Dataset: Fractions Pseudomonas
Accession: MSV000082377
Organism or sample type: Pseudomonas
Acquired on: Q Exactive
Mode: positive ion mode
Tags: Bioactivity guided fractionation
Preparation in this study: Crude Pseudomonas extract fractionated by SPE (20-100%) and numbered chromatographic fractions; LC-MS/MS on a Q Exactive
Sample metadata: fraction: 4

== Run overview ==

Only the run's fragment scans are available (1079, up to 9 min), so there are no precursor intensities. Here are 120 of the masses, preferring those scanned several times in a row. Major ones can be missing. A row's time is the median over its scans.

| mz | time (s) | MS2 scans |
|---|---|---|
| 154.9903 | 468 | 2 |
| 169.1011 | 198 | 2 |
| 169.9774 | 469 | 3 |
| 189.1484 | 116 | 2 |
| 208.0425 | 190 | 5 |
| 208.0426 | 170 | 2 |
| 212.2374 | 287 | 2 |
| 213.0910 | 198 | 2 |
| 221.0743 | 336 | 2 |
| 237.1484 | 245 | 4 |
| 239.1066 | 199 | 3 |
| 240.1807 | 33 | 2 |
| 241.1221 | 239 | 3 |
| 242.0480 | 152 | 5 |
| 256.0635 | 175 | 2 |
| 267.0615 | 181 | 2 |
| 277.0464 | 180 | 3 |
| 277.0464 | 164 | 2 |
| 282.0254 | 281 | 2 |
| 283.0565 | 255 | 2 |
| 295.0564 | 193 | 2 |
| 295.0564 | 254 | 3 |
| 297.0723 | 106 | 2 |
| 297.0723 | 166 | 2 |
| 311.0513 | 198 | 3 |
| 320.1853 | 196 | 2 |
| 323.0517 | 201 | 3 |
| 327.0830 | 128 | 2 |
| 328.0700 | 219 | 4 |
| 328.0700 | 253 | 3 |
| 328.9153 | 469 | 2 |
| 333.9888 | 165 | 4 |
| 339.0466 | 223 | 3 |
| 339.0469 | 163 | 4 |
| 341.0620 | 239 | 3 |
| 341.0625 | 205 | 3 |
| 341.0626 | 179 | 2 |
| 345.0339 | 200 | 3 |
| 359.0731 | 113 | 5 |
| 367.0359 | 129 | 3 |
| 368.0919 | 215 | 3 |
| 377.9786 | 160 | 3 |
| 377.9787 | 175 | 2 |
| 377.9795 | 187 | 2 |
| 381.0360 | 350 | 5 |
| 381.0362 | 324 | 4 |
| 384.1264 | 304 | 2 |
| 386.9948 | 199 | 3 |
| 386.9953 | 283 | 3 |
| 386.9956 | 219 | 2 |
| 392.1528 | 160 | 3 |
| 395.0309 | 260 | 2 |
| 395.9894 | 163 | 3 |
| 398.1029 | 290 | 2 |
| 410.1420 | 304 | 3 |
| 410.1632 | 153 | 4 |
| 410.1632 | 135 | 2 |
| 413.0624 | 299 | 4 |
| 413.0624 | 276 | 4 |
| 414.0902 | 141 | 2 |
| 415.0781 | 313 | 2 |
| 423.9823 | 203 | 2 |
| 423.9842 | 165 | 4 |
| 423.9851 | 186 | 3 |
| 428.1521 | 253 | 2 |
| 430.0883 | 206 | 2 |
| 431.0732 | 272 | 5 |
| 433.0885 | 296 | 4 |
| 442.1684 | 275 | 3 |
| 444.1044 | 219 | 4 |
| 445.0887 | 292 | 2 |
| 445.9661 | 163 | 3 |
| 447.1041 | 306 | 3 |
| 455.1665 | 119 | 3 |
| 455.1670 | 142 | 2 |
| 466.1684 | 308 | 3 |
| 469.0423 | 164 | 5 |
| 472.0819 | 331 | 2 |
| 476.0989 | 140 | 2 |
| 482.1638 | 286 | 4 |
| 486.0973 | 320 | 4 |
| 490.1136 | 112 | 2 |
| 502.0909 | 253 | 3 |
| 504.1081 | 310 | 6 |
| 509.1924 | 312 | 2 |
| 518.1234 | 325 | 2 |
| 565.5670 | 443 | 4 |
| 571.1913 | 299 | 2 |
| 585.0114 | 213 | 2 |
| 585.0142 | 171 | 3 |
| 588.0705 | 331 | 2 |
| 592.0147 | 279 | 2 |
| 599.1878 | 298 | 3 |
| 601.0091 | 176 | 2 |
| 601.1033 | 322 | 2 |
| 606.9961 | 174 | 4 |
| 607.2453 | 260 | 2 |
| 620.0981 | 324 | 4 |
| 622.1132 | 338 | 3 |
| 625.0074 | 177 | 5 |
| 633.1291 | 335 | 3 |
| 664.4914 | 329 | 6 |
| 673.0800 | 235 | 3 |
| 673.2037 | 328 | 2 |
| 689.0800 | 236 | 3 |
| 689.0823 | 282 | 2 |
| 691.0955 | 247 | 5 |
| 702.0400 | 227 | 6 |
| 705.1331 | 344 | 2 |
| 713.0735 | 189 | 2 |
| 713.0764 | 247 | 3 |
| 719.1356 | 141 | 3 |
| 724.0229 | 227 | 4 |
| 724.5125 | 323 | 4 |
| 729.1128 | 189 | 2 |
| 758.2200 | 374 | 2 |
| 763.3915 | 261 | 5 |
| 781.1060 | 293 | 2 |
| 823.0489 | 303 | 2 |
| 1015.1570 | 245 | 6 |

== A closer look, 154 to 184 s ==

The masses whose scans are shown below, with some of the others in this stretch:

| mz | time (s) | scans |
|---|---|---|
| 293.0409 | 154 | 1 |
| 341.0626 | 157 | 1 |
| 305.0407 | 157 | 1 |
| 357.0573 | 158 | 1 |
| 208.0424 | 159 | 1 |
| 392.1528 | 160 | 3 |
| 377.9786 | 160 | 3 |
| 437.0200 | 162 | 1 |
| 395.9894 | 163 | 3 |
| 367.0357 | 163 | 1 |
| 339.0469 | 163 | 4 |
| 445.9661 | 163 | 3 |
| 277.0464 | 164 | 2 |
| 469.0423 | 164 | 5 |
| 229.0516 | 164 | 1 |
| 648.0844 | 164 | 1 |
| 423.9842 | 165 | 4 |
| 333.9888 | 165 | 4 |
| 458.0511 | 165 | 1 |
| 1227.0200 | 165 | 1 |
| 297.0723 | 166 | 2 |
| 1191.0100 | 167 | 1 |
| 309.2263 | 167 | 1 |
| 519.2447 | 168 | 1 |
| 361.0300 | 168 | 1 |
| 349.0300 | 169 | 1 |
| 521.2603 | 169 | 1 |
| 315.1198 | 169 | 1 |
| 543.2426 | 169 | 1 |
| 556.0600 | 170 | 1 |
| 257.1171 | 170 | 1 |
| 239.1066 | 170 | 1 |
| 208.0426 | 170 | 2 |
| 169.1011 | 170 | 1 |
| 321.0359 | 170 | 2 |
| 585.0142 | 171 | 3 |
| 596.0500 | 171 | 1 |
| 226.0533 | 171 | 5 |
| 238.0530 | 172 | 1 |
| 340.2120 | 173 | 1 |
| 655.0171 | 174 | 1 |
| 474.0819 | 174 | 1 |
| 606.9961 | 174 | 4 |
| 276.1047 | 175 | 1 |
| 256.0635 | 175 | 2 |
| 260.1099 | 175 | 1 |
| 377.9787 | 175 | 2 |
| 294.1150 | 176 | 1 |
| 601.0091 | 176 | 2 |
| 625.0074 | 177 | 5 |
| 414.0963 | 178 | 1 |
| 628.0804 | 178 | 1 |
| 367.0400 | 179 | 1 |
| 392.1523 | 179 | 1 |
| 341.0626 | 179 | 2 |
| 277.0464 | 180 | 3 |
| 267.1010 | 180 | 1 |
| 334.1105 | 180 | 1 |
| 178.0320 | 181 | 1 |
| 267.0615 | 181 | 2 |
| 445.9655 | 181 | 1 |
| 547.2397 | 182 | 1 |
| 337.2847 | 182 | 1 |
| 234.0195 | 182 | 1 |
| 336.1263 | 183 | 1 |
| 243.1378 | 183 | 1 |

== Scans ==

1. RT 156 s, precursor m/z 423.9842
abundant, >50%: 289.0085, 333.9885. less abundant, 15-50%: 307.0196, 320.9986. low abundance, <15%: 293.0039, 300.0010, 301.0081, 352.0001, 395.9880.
Tentative formulas, best first: C17H15BrNO5S+ 0.29. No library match.

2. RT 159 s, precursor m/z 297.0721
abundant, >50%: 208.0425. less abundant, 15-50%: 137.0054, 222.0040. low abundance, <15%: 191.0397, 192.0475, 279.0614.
Tentative composition C13H17N2O2S2+. (p = 0.84).
Peak assignments:
- m/z 222.0040 C10H8NOS2+ (C3H9NO lost)
- m/z 208.0425 C10H10NO2S+ (C3H7NS lost)
- m/z 192.0475 C10H10NOS+ (C3H7NOS lost)
- m/z 137.0054 C7H5OS+ (C6H12N2OS lost)

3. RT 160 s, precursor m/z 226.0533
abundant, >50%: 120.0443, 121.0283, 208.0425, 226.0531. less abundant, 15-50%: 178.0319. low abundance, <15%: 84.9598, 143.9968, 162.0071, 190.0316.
C10H12NO3S+; most likely C10H11NO3S as [M+H]+. No structure assigned. (p = 0.71).
Peak assignments:
- m/z 226.0531 precursor
- m/z 208.0425 C10H10NO2S+ (H2O lost)
- m/z 190.0316 C10H8NOS+ (2 H2O lost)
- m/z 178.0319 C9H8NOS+ (CH4O2 lost)
- m/z 121.0283 C7H5O2+ (C3H7NOS lost)
- m/z 120.0443 C7H6NO+ (C3H6O2S lost)

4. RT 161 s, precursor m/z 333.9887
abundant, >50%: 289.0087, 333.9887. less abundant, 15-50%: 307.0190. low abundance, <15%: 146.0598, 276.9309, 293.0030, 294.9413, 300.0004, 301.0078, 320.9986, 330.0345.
Tentative formulas, best first: C15H13BrNOS+ 0.20. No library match.

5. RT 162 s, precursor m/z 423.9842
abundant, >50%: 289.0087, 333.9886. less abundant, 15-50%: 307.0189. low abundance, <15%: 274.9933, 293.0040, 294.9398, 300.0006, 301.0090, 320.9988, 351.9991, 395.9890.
Tentative formulas, best first: C17H15BrNO5S+ 0.36. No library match.

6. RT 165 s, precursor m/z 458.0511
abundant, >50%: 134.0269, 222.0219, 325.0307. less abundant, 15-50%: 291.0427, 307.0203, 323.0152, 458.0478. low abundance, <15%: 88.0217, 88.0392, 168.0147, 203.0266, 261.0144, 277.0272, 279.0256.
C17H20N3O6S3+; most likely C17H19N3O6S3 as [M+H]+. No structure assigned. (p = 0.98). Likely class: Carboxylic acids and derivatives.
Peak assignments:
- m/z 458.0478 precursor
- m/z 325.0307 C13H13N2O4S2+ (C4H7NO2S lost)
- m/z 323.0152 C13H11N2O4S2+ (C4H9NO2S lost)
- m/z 307.0203 C13H11N2O3S2+ (C4H9NO3S lost)
- m/z 291.0427 C13H11N2O4S+ (C4H9NO2S2 lost)
- m/z 279.0256 C12H11N2O2S2+ (C5H9NO4S lost)
- m/z 277.0272 C12H9N2O4S+ (C5H11NO2S2 lost)
- m/z 261.0144 C12H9N2OS2+ (C5H11NO5S lost)
- m/z 222.0219 C10H8NO3S+
- m/z 203.0266 C10H7N2OS+
- m/z 168.0147 C4H10NO2S2+
- m/z 134.0269 C4H8NO2S+
- m/z 88.0392 C3H6NO2+
- m/z 88.0217 C3H6NS+

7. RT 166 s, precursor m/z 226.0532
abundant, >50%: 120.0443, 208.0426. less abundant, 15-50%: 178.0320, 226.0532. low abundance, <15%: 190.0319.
C10H12NO3S+; most likely C10H11NO3S as [M+H]+. No structure assigned. (p = 0.96).
Peak assignments:
- m/z 226.0532 precursor
- m/z 208.0426 C10H10NO2S+ (H2O lost)
- m/z 190.0319 C10H8NOS+ (2 H2O lost)
- m/z 178.0320 C9H8NOS+ (CH4O2 lost)
- m/z 120.0443 C7H6NO+ (C3H6O2S lost)
Chance of each structure for C10H11NO3S [M+H]+:
- OCC1N=C(c2ccccc2O)SC1O (in silico) (5%)
- Oc1ccccc1C1=NC(C(O)O)CS1 (in silico) (4%)
- OCC1(O)CSC(c2ccccc2O)=N1 (in silico) (3%)
- something else (88%)

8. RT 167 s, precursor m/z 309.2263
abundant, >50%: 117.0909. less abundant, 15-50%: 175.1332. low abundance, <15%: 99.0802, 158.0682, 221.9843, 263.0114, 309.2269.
C15H33O6+; most likely C15H32O6 as [M+H]+. No structure assigned. (p = 0.97). Likely class: Organooxygen compounds.
Peak assignments:
- m/z 309.2269 precursor
- m/z 175.1332 C9H19O3+ (C6H14O3 lost)
- m/z 117.0909 C6H13O2+ (C9H20O4 lost)
- m/z 99.0802 C6H11O+
Chance of each structure for C15H32O6 [M+H]+:
- PPG (5), CC(O)COC(C)COC(C)COC(C)COC(C)CO (20%)
- OCCCOCCCOCCCOCCCOCCCO (10%)
- CC(O)COCC(C)OC(C)COCC(C)OC(C)CO (8%)
- CC(O)COC(C)COCC(C)OCC(C)OCC(C)O (5%)
- CC(O)COCC(C)OCC(C)OCC(C)OCC(C)O (in silico) (3%)
- something else (54%)

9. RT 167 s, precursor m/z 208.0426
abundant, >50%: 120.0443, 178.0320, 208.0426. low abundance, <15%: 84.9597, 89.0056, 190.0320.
The ion is C10H10NO2S+. (p = 1.00).
Peak assignments:
- m/z 208.0426 precursor
- m/z 190.0320 C10H8NOS+ (H2O lost)
- m/z 178.0320 C9H8NOS+ (CH2O lost)
- m/z 120.0443 C7H6NO+ (C3H4OS lost)
- m/z 89.0056 C3H5OS+ (C7H5NO lost)

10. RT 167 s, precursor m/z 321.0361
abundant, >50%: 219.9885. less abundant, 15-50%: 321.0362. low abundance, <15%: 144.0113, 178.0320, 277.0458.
Tentative formulas, best first: C14H13N2O3S2+ 0.73. Top candidate: [M+H]+ of C14H12N2O3S2. If C14H13N2O3S2+: fragments: 277.0458 C13H13N2OS2+, 219.9885 C10H6NOS2+, 178.0320 C9H8NOS+, 144.0113 C5H6NO2S+. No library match.

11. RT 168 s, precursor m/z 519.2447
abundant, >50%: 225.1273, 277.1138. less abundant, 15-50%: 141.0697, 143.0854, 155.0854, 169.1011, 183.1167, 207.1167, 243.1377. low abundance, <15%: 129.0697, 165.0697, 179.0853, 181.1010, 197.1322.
Tentative composition C25H35N4O8+. (p = 0.82).
Peak assignments:
- m/z 277.1138 C9H17N4O6+
- m/z 243.1377 C16H19O2+
- m/z 225.1273 C16H17O+
- m/z 207.1167 C16H15+
- m/z 197.1322 C15H17+
- m/z 183.1167 C14H15+
- m/z 181.1010 C14H13+
- m/z 179.0853 C14H11+
- m/z 169.1011 C13H13+
- m/z 165.0697 C13H9+
- m/z 155.0854 C12H11+
- m/z 143.0854 C11H11+
- m/z 141.0697 C11H9+
- m/z 129.0697 C10H9+

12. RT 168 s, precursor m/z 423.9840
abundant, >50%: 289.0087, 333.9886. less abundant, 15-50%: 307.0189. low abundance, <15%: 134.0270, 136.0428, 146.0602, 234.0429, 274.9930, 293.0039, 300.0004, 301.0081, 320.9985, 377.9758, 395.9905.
Tentative formulas, best first: C17H15BrNO5S+ 0.26. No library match.

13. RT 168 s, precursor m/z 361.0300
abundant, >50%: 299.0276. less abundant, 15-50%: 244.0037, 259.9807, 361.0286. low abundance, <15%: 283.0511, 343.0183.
Tentative formulas, best first: C16H10FN2O5S+ 0.56. Top candidate: [M+H]+ of C16H9FN2O5S. If C16H10FN2O5S+: assigned ions: 343.0183 C16H8FN2O4S+, 299.0276 C15H8FN2O2S+. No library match.

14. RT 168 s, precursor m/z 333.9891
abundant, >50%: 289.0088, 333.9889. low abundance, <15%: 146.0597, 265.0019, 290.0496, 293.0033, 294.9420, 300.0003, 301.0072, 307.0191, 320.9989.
Tentative formulas, best first: C15H13BrNOS+ 0.23. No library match.

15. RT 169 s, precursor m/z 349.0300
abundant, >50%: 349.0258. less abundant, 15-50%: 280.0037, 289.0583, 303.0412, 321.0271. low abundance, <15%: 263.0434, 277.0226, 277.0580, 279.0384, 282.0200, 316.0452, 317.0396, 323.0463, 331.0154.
Formula: undetermined. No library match.

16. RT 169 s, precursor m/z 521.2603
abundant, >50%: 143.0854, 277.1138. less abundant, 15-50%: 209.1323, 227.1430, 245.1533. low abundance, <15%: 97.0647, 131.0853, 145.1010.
Tentative composition C25H37N4O8+. (p = 0.85).
Peak assignments:
- m/z 277.1138 C9H17N4O6+
- m/z 245.1533 C16H21O2+
- m/z 227.1430 C16H19O+
- m/z 209.1323 C16H17+
- m/z 145.1010 C11H13+
- m/z 143.0854 C11H11+
- m/z 131.0853 C10H11+

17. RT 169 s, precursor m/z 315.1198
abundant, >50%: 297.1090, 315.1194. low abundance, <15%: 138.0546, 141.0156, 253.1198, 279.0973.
Losses from the precursor: H2O to 297.1090. Tentative formulas, best first: C16H20NaO5+ 0.42. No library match.

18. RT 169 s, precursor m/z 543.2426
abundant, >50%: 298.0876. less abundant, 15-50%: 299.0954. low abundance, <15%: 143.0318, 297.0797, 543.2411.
C25H36N4NaO8+; most likely C25H36N4O8 as [M+Na]+. No structure assigned. Another ion of the same compound would help confirm this. (p = 0.74).
Peak assignments:
- m/z 543.2411 precursor
- m/z 299.0954 C9H16N4NaO6+
- m/z 297.0797 C9H14N4NaO6+

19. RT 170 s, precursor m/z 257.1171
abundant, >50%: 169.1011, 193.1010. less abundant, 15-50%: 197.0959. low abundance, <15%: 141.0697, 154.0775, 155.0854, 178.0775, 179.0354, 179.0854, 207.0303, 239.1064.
The ion is C16H17O3+. (p = 1.00).
Peak assignments:
- m/z 239.1064 C16H15O2+ (H2O lost)
- m/z 197.0959 C14H13O+ (C2H4O2 lost)
- m/z 193.1010 C15H13+ (CH2O2 + H2O lost)
- m/z 179.0854 C14H11+ (C2H6O3 lost)
- m/z 169.1011 C13H13+ (C3H4O3 lost)
- m/z 155.0854 C12H11+ (C4H6O3 lost)
- m/z 141.0697 C11H9+ (C5H8O3 lost)

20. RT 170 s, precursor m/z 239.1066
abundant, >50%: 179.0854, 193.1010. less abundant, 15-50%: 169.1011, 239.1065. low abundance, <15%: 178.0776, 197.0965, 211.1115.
The ion is C16H15O2+. (p = 0.99).
Peak assignments:
- m/z 239.1065 precursor
- m/z 211.1115 C15H15O+ (CO lost)
- m/z 193.1010 C15H13+ (CH2O2 lost)
- m/z 179.0854 C14H11+ (C2H4O2 lost)
- m/z 169.1011 C13H13+ (C3H2O2 lost)

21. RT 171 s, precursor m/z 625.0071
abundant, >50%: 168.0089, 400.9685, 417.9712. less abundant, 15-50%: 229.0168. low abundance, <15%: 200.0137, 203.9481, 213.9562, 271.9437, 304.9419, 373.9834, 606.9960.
Losses from the precursor: H2O to 606.9960. Tentative formulas, best first: C17H18N2NaO20S+ 0.13. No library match.

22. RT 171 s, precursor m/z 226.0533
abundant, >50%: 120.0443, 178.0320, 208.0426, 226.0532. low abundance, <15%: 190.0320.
C10H12NO3S+; most likely C10H11NO3S as [M+H]+. No structure assigned. (p = 0.96).
Peak assignments:
- m/z 226.0532 precursor
- m/z 208.0426 C10H10NO2S+ (H2O lost)
- m/z 190.0320 C10H8NOS+ (2 H2O lost)
- m/z 178.0320 C9H8NOS+ (CH4O2 lost)
- m/z 120.0443 C7H6NO+ (C3H6O2S lost)
Chance of each structure for C10H11NO3S [M+H]+:
- OCC1N=C(c2ccccc2O)SC1O (in silico) (5%)
- Oc1ccccc1C1=NC(C(O)O)CS1 (in silico) (4%)
- OCC1(O)CSC(c2ccccc2O)=N1 (in silico) (3%)
- something else (88%)

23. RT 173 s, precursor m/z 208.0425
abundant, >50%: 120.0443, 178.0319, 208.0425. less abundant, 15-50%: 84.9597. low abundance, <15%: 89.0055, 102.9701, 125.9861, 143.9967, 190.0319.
The ion is C10H10NO2S+. May be an in-source fragment. (p = 1.00).
Peak assignments:
- m/z 208.0425 precursor
- m/z 190.0319 C10H8NOS+ (H2O lost)
- m/z 178.0319 C9H8NOS+ (CH2O lost)
- m/z 120.0443 C7H6NO+ (C3H4OS lost)
- m/z 89.0055 C3H5OS+ (C7H5NO lost)

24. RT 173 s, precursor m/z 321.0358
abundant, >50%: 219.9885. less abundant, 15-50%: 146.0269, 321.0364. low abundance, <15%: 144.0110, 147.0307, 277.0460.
Tentative formulas, best first: C14H13N2O3S2+ 0.78. Top candidate: [M+H]+ of C14H12N2O3S2. If C14H13N2O3S2+: assigned ions: 277.0460 C13H13N2OS2+, 219.9885 C10H6NOS2+, 146.0269 C5H8NO2S+. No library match.

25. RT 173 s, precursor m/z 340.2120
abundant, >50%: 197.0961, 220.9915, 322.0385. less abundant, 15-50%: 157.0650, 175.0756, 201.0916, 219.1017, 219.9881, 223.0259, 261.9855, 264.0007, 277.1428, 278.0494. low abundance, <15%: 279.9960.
Formula: undetermined. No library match.

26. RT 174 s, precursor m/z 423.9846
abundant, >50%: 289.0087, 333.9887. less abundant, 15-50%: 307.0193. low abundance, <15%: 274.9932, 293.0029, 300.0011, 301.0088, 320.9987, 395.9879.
Tentative formulas, best first: C17H15BrNO5S+ 0.49. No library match.

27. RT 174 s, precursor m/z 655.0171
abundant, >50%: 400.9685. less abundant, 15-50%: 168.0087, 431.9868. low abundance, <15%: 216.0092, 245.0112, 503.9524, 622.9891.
Likely inorganic or metal-containing ion. (p = 0.80)

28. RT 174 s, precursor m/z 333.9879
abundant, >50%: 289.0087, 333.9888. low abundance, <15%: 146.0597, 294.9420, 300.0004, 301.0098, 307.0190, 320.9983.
Tentative formulas, best first: C15H13BrNOS+ 0.10. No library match.

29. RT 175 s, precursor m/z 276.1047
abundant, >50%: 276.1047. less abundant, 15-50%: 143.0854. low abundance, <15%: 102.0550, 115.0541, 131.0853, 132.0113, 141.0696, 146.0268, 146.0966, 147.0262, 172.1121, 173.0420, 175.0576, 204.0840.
Tentative composition C15H18NO2S+. (p = 0.52).
Peak assignments:
- m/z 276.1047 precursor
- m/z 204.0840 C12H14NS+ (C3H4O2 lost)
- m/z 175.0576 C11H11S+ (C4H7NO2 lost)
- m/z 173.0420 C11H9S+ (C4H9NO2 lost)
- m/z 172.1121 C12H14N+ (C3H4O2S lost)
- m/z 147.0262 C9H7S+ (C6H11NO2 lost)
- m/z 146.0966 C10H12N+ (C5H6O2S lost)
- m/z 146.0268 C5H8NO2S+ (C10H10 lost)
- m/z 143.0854 C11H11+ (C4H7NO2S lost)
- m/z 141.0696 C11H9+ (C4H9NO2S lost)
- m/z 132.0113 C4H6NO2S+ (C11H12 lost)
- m/z 131.0853 C10H11+ (C5H7NO2S lost)
- m/z 115.0541 C9H7+ (C6H11NO2S lost)
- m/z 102.0550 C4H8NO2+ (C11H10S lost)

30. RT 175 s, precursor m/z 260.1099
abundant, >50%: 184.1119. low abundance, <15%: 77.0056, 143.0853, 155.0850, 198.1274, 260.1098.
C15H18NOS+; most likely C15H17NOS as [M+H]+. No structure assigned. (p = 0.75).
Peak assignments:
- m/z 260.1098 precursor
- m/z 198.1274 C14H16N+ (CH2OS lost)
- m/z 184.1119 C13H14N+ (C2H4OS lost)
- m/z 143.0853 C11H11+ (C4H7NOS lost)
- m/z 77.0056 C2H5OS+ (C13H13N lost)
Chance of each structure for C15H17NOS [M+H]+:
- 3-[6-(dimethylamino)naphthalen-2-yl]propanethioic S-acid, CN(C)c1ccc2cc(CCC(=O)S)ccc2c1 (4%)
- CC(=O)SCCC#Cc1cccc2c1CCNC2 (4%)
- CC(=O)SCCC#Cc1ccc2c(c1)CCNC2 (3%)
- something else (89%)

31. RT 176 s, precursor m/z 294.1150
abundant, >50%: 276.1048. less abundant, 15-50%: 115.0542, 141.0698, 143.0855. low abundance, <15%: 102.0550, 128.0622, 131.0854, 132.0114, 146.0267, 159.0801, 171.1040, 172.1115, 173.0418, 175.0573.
C15H20NO3S+; most likely C15H19NO3S as [M+H]+. No structure assigned. (p = 0.95).
Peak assignments:
- m/z 276.1048 C15H18NO2S+ (H2O lost)
- m/z 175.0573 C11H11S+ (C4H9NO3 lost)
- m/z 173.0418 C11H9S+ (C4H11NO3 lost)
- m/z 172.1115 C12H14N+ (C3H6O3S lost)
- m/z 146.0267 C5H8NO2S+ (C10H12O lost)
- m/z 143.0855 C11H11+ (C4H9NO3S lost)
- m/z 141.0698 C11H9+ (C4H11NO3S lost)
- m/z 132.0114 C4H6NO2S+ (C11H14O lost)
- m/z 131.0854 C10H11+ (C5H9NO3S lost)
- m/z 115.0542 C9H7+ (C6H13NO3S lost)
- m/z 102.0550 C4H8NO2+ (C11H12OS lost)

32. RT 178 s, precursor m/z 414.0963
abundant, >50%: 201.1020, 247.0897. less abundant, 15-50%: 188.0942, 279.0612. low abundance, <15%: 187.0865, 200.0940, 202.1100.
Tentative formulas, best first: C16H20N3O8S+ 0.85. Top candidate: [M+H]+ of C16H19N3O8S. If C16H20N3O8S+: assigned ions: 279.0612 C12H11N2O6+, 247.0897 C13H15N2OS+, 201.1020 C12H13N2O+, 187.0865 C11H11N2O+. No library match.

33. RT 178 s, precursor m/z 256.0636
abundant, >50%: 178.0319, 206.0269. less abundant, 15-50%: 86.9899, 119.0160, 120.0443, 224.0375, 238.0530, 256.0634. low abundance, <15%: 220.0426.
C11H14NO4S+; most likely C11H13NO4S as [M+H]+. No structure assigned. (p = 0.98).
Peak assignments:
- m/z 256.0634 precursor
- m/z 238.0530 C11H12NO3S+ (H2O lost)
- m/z 224.0375 C10H10NO3S+ (CH4O lost)
- m/z 206.0269 C10H8NO2S+
- m/z 178.0319 C9H8NOS+ (C2H6O3 lost)
- m/z 120.0443 C7H6NO+ (C4H8O3S lost)
- m/z 119.0160 C4H7O2S+ (C7H7NO2 lost)
- m/z 86.9899 C3H3OS+ (C8H11NO3 lost)

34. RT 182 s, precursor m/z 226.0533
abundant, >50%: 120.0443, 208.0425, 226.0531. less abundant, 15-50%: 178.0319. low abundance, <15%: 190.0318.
C10H12NO3S+; most likely C10H11NO3S as [M+H]+. No structure assigned. (p = 0.96).
Peak assignments:
- m/z 226.0531 precursor
- m/z 208.0425 C10H10NO2S+ (H2O lost)
- m/z 190.0318 C10H8NOS+ (2 H2O lost)
- m/z 178.0319 C9H8NOS+ (CH4O2 lost)
- m/z 120.0443 C7H6NO+ (C3H6O2S lost)
Chance of each structure for C10H11NO3S [M+H]+:
- OCC1N=C(c2ccccc2O)SC1O (in silico) (5%)
- Oc1ccccc1C1=NC(C(O)O)CS1 (in silico) (4%)
- OCC1(O)CSC(c2ccccc2O)=N1 (in silico) (3%)
- something else (88%)

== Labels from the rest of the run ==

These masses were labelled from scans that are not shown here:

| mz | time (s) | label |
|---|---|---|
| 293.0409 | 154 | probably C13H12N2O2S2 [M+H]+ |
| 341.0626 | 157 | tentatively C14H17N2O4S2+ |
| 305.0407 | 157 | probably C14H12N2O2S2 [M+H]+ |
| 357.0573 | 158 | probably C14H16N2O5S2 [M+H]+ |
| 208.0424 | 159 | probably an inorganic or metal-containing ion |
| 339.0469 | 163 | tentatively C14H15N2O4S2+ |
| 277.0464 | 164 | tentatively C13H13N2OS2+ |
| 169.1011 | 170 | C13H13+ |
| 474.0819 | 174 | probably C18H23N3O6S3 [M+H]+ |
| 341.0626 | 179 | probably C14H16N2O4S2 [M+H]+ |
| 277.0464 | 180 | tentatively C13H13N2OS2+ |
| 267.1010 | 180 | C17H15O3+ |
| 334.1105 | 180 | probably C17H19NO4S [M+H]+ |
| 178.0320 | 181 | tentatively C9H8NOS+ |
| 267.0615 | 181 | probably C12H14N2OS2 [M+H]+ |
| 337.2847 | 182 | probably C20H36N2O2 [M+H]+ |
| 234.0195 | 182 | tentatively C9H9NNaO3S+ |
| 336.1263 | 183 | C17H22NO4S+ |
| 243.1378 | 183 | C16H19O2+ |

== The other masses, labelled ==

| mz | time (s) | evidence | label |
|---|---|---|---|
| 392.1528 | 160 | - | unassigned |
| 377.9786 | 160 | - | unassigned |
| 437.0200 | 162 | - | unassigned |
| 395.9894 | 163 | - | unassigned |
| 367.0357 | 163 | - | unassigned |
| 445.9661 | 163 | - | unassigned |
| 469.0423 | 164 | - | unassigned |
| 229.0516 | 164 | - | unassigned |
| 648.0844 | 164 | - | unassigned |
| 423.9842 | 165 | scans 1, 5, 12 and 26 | unassigned |
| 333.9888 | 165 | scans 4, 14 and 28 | unassigned |
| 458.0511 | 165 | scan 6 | probably C17H19N3O6S3 [M+H]+ |
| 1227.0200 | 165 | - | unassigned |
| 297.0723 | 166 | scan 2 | tentatively C13H17N2O2S2+ |
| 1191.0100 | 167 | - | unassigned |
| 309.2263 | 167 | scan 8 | probably C15H32O6 [M+H]+ |
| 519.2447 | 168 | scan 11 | tentatively C25H35N4O8+ |
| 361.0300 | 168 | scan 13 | unassigned |
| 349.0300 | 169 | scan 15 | unassigned |
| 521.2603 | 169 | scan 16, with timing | probably [M+H]+ of the molecule that gives 543.2426 (C25H36N4O8) |
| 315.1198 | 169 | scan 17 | unassigned |
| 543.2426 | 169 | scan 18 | probably C25H36N4O8 [M+Na]+ |
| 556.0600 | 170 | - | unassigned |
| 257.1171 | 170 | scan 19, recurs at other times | C16H17O3+ (perhaps background, or a peak's tail) |
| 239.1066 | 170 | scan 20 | C16H15O2+ |
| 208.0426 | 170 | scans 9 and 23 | C10H10NO2S+ |
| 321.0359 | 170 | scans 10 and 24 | unassigned |
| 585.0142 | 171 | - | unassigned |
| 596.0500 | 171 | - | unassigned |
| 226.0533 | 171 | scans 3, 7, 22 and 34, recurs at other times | probably C10H11NO3S [M+H]+ (perhaps background, or a peak's tail) |
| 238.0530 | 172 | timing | probably [M+H-H2O]+ of the molecule that gives 256.0635 (C11H13NO4S) |
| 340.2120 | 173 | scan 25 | unassigned |
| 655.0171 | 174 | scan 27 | probably an inorganic or metal-containing ion |
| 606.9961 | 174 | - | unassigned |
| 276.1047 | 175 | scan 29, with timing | probably [M+H-H2O]+ of the molecule that gives 294.1150 (C15H19NO3S) |
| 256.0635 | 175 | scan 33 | probably C11H13NO4S [M+H]+ |
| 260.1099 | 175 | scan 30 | probably C15H17NOS [M+H]+ |
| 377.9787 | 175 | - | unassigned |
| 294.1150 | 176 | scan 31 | probably C15H19NO3S [M+H]+ |
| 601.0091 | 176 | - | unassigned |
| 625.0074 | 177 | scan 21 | unassigned |
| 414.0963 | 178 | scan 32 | unassigned |
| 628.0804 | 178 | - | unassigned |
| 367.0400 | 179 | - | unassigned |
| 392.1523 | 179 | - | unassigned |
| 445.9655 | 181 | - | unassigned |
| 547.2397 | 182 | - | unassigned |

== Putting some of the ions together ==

- At 169 s, 2 masses probably come from one molecule, C25H36N4O8: 543.2426 [M+Na]+ and 521.2603 [M+H]+.
- At 175 s, 2 masses probably come from one molecule, C11H13NO4S: 256.0635 [M+H]+ and 238.0530 [M+H-H2O]+.
- At 176 s, 2 masses probably come from one molecule, C15H19NO3S: 294.1150 [M+H]+ and 276.1047 [M+H-H2O]+.